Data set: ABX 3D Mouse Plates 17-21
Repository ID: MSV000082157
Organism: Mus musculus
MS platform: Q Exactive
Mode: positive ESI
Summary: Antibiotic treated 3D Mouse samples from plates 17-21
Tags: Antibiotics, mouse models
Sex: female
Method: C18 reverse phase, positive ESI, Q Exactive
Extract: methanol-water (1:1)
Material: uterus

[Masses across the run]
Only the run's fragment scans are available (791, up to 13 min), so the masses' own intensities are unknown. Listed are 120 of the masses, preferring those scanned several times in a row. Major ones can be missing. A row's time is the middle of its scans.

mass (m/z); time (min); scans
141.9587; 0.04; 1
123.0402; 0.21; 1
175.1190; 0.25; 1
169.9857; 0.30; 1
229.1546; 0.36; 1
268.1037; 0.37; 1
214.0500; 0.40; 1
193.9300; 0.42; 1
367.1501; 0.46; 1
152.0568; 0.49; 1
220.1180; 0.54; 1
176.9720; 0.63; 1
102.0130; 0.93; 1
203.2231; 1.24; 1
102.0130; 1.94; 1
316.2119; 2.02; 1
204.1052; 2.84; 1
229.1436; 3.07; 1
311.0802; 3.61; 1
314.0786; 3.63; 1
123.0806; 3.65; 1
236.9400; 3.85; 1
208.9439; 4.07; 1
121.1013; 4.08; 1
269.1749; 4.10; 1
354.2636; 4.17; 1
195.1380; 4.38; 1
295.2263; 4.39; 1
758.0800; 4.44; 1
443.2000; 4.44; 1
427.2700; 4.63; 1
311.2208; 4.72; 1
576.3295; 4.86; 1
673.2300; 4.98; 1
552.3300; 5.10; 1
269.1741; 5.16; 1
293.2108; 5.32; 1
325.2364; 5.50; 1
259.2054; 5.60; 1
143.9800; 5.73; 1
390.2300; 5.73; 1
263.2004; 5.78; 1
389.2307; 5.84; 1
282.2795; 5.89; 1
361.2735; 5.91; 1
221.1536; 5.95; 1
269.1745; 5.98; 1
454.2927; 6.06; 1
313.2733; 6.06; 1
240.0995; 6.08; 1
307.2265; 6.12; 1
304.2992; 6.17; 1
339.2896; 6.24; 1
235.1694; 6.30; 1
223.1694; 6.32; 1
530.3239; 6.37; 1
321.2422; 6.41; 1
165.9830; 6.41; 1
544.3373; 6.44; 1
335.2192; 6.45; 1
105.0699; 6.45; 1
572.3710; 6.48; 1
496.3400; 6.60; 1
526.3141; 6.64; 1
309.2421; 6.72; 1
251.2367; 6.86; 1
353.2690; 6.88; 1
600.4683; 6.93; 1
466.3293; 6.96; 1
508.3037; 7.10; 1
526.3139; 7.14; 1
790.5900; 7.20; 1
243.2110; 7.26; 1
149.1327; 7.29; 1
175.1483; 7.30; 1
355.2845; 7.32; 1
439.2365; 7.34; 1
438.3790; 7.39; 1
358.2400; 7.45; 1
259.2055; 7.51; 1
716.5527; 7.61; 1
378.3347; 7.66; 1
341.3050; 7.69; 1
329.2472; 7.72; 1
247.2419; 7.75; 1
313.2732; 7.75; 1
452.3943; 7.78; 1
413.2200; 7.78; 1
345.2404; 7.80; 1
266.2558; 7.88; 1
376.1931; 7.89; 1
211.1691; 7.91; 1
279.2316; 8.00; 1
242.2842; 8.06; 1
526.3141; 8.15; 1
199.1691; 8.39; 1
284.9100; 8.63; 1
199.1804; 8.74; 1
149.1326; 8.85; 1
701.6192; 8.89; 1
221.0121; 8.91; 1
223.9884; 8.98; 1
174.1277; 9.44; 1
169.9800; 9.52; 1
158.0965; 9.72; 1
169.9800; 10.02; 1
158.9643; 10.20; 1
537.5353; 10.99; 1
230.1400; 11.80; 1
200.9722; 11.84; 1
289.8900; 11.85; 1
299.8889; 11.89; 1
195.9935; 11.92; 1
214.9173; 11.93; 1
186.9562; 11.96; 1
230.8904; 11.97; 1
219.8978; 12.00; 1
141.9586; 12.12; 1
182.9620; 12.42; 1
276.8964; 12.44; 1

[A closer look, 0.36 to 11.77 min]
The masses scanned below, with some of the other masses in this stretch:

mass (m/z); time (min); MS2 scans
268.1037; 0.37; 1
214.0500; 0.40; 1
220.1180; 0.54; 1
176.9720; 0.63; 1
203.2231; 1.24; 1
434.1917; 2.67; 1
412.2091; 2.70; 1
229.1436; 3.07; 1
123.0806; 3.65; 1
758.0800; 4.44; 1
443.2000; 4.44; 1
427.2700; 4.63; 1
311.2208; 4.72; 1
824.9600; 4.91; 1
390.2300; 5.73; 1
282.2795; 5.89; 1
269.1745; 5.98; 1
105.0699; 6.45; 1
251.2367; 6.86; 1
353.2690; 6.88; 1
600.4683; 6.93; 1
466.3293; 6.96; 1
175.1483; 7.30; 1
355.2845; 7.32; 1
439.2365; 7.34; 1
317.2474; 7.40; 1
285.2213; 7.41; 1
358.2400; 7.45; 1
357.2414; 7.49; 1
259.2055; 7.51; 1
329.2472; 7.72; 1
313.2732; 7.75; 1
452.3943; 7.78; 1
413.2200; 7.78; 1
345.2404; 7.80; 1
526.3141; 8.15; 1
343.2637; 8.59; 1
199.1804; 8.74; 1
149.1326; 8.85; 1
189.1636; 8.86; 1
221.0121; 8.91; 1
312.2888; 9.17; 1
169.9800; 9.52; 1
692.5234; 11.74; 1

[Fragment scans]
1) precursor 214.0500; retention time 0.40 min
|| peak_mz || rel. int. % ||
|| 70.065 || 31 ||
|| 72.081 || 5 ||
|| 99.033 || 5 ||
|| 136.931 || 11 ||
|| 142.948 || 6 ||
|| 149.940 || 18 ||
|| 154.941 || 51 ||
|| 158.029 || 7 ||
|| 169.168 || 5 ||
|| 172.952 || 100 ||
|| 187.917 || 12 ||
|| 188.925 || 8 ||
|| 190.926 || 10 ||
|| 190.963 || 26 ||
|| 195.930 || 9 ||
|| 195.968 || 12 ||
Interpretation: Reads as inorganic or metal-containing ion. Confidence 0.80.

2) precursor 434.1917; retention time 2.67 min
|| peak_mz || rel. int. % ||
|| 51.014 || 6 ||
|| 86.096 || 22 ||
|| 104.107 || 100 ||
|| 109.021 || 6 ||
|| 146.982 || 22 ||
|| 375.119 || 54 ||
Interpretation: Mass differences fit C3H9N to 375.119. Assigned product ions: 375.119 C14H25NaO8P+, 146.982 C2H5NaO4P+, 104.107 C5H14NO+. Ion C17H34NNaO8P+, likely [M+Na]+ of C17H34NO8P; structure open. Confidence 0.82. Class: Glycerophospholipids.

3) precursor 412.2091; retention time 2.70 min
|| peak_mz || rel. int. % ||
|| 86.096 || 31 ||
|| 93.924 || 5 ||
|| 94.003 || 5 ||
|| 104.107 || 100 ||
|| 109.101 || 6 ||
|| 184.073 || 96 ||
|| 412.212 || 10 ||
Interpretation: Elutes with scan 2, and the two masses fit one molecule, C17H34NO8P, as [M+Na]+ there and [M+H]+ here. Fragments: 184.073 C5H15NO4P+, 109.101 C8H13+, 104.107 C5H14NO+, 86.096 C5H12N+. Tentatively the lipid LPC 9:1;O (C17H34NO8P, [M+H]+). Confidence 0.74.

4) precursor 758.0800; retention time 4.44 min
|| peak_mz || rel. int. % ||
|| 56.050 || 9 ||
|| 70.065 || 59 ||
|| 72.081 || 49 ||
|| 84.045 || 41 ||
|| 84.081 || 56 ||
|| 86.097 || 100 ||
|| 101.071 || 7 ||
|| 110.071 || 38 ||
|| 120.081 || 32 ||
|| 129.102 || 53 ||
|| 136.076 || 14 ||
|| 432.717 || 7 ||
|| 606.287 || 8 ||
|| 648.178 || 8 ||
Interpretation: Fragments with one fitting formula: 129.102 C6H13N2O+, 86.097 C5H12N+, 84.081 C5H10N+, 72.081 C4H10N+, 70.065 C4H8N+. Often a marker: 86.097 (leucine or isoleucine immonium), 84.081 (lysine or pipecolate immonium), 70.065 (proline immonium); isomers are possible. No confident formula. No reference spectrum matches.

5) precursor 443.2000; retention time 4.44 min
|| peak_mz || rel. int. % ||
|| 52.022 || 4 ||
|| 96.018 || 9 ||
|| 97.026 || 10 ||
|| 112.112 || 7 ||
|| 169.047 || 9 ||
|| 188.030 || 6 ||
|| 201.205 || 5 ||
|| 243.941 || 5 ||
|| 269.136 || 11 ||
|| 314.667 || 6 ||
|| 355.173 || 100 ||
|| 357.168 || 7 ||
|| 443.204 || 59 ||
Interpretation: Fragments with one fitting formula: 112.112 C7H14N+. No confident formula. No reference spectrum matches.

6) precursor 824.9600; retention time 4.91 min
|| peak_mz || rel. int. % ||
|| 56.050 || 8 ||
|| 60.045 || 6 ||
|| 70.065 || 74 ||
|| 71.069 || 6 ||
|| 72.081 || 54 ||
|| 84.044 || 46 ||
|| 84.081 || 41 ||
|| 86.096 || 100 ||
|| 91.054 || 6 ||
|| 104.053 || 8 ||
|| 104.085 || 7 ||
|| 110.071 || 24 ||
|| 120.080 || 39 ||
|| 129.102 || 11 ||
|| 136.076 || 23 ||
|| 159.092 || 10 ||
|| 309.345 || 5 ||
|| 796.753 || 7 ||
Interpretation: Fragments with one fitting formula: 86.096 C5H12N+, 84.081 C5H10N+, 84.044 C4H6NO+, 72.081 C4H10N+, 70.065 C4H8N+. Often a marker: 86.096 (leucine or isoleucine immonium), 84.081 (lysine or pipecolate immonium), 84.044 (glutamate or glutamine fragment); isomers are possible. No confident formula. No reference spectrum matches.

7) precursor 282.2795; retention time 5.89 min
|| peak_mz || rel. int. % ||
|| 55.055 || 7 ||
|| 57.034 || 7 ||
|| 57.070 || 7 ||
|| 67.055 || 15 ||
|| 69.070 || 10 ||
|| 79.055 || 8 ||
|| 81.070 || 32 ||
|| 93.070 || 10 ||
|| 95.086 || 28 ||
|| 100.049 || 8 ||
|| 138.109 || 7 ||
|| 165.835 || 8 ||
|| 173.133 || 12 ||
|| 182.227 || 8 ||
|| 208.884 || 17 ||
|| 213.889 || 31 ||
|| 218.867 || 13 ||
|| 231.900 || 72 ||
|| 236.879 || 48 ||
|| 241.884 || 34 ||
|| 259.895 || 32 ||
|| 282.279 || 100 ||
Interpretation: Fragment formulas: 95.086 C7H11+, 81.070 C6H9+, 67.055 C5H7+. Composition C18H36NO+; not identified further. Much of the strong signal is not assigned to this ion.

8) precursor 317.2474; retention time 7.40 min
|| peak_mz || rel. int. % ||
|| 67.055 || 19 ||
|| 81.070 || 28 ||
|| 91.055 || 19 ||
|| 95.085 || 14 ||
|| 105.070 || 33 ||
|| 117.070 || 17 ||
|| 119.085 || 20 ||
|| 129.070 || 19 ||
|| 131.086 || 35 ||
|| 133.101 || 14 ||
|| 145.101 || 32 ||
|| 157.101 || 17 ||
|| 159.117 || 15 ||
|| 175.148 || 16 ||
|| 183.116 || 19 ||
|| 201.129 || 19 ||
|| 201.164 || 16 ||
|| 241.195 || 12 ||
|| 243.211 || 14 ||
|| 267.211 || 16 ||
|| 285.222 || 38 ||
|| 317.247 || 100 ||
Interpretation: Mass differences fit CH4O to 285.222. Peaks explained: 285.222 C20H29O+, 145.101 C11H13+, 131.086 C10H11+, 119.085 C9H11+, 105.070 C8H9+, 81.070 C6H9+. Ion C21H33O2+, likely [M+H]+ of C21H32O2; structure open. Confidence 0.75. Class: Fatty Acyls.

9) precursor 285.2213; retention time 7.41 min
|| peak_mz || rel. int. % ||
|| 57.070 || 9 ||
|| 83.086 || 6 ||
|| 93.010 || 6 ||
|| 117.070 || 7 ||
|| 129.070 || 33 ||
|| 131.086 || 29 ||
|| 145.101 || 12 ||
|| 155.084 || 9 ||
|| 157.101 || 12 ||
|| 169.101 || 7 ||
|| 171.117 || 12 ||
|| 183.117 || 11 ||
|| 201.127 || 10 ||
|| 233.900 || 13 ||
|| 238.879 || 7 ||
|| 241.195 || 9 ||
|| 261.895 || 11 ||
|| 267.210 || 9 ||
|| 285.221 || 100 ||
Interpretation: Mass differences fit H2O to 267.210. Peaks explained: 157.101 C12H13+, 145.101 C11H13+, 131.086 C10H11+, 129.070 C10H9+. Best ion formula, uncertain: C20H29O+. Confidence 0.77.

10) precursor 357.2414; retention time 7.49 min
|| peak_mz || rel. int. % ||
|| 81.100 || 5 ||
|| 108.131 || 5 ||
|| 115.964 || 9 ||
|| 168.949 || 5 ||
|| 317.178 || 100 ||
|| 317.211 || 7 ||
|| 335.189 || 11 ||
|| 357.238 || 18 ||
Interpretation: Best ion formula, uncertain: C21H34NaO3+. This ion alone may not settle the call. Much of the strong signal is not assigned to this ion.

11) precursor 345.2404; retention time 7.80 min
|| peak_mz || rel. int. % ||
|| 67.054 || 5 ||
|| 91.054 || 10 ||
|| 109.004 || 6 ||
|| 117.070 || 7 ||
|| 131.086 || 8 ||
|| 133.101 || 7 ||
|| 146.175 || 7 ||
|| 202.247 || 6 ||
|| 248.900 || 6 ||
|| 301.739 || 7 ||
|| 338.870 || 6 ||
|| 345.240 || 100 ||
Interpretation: Composition C20H34NaO3+; not identified further. This ion alone may not settle the call.

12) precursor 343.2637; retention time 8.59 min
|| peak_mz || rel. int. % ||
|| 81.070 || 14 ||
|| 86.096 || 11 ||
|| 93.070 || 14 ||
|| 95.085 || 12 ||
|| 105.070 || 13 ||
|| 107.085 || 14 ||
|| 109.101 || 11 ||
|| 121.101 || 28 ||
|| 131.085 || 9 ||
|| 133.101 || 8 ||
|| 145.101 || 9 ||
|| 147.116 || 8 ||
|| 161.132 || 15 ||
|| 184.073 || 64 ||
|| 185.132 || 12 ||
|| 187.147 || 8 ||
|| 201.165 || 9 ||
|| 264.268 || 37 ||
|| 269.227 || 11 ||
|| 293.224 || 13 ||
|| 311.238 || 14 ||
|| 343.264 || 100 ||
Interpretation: Mass differences fit CH4O to 311.238. Fragments with one fitting formula: 161.132 C12H17+, 121.101 C9H13+, 107.085 C8H11+, 93.070 C7H9+, 81.070 C6H9+. No confident formula. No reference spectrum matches.

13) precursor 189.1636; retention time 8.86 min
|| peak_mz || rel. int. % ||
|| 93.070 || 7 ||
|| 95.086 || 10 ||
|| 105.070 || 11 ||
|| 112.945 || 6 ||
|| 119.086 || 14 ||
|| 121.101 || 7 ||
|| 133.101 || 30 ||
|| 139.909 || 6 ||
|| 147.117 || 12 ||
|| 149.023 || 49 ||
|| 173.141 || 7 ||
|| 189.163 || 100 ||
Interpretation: Mass differences fit C3H6 to 147.117, C4H8 to 133.101, C5H8 to 121.101. Assigned product ions: 147.117 C11H15+, 133.101 C10H13+, 119.086 C9H11+, 105.070 C8H9+, 95.086 C7H11+, 93.070 C7H9+. Composition C14H21+; not identified further. Confidence 1.00.
Candidates for C14H22O [M+H-H2O]+, with the chance of each: C=C(C)C1CCC2(C)CCC(O)C=C2C1 0.04; CC1=CC2(C=CC(C)O2)C(C(C)C)CC1 0.03; 7,7-dimethyl-6-methylidenetricyclo[6.2.1.01,5]undecan-3-ol, C=C1C2CC(O)CC23CCC(C3)C1(C)C 0.03; not listed 0.90

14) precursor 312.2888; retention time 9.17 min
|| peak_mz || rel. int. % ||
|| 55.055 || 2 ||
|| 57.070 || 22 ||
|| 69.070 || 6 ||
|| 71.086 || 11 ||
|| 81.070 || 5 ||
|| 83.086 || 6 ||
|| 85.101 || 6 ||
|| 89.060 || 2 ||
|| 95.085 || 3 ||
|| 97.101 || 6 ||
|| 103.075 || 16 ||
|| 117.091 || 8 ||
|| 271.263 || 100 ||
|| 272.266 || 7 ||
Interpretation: Fragments: 271.263 C17H35O2+, 103.075 C5H11O2+, 71.086 C5H11+, 57.070 C4H9+. Best ion formula, uncertain: C19H38NO2+. Confidence 0.75.

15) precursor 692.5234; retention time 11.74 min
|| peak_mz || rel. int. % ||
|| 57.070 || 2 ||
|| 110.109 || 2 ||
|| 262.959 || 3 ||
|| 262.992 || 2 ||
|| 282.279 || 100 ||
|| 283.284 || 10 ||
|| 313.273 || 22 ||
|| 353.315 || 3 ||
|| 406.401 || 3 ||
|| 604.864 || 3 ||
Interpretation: [M+H]+ of C37H74NO8P; a weak lead is LNAPE 16:0/N-16:0, CCCCCCCCCCCCCCCC(=O)NCCOP(=O)(O)OCC(O)COC(=O)CCCCCCCCCCCCCCC or something close to it. Confidence 0.56. Class: Glycerophospholipids.

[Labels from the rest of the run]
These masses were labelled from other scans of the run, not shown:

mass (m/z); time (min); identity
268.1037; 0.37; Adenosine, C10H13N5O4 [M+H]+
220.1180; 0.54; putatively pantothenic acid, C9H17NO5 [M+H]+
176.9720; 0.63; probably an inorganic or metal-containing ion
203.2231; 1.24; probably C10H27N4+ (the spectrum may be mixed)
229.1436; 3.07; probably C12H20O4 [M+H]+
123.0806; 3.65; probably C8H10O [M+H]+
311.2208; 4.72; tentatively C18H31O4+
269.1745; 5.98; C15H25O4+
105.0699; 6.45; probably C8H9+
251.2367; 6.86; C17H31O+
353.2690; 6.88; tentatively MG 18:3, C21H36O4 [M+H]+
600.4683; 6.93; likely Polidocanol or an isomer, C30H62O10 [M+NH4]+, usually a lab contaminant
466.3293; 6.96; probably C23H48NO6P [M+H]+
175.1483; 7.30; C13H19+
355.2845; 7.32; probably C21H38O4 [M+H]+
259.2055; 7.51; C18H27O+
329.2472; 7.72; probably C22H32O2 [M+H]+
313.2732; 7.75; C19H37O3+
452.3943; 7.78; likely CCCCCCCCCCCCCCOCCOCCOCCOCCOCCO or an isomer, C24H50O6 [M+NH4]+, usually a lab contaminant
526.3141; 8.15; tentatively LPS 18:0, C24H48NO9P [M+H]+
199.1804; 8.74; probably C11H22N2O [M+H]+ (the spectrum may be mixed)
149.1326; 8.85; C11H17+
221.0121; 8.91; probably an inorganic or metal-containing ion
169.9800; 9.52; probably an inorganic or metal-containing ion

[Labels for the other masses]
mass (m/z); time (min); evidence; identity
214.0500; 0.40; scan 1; probably an inorganic or metal-containing ion
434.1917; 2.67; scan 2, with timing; probably [M+Na]+ of the molecule that gives 412.2091 (tentatively LPC 9:1;O)
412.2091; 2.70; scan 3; tentatively LPC 9:1;O, C17H34NO8P [M+H]+
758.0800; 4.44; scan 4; unlabelled
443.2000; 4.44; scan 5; unlabelled
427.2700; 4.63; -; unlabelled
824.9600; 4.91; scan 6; unlabelled
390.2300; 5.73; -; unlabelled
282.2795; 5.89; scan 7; probably C18H36NO+ (the spectrum may be mixed)
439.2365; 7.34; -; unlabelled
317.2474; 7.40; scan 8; probably C21H32O2 [M+H]+
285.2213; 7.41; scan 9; tentatively C20H29O+
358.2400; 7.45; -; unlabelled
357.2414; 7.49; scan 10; tentatively C21H34NaO3+ (the spectrum may be mixed)
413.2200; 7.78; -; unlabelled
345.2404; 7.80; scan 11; probably C20H34NaO3+
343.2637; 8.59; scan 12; unlabelled
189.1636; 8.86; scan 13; C14H21+
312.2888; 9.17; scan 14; tentatively C19H38NO2+
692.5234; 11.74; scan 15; tentatively LNAPE 16:0/N-16:0 or an isomer, C37H74NO8P [M+H]+

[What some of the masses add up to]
- At 2.70 min, 2 masses probably come from one molecule, tentatively LPC 9:1;O (C17H34NO8P): 412.2091 [M+H]+ and 434.1917 [M+Na]+.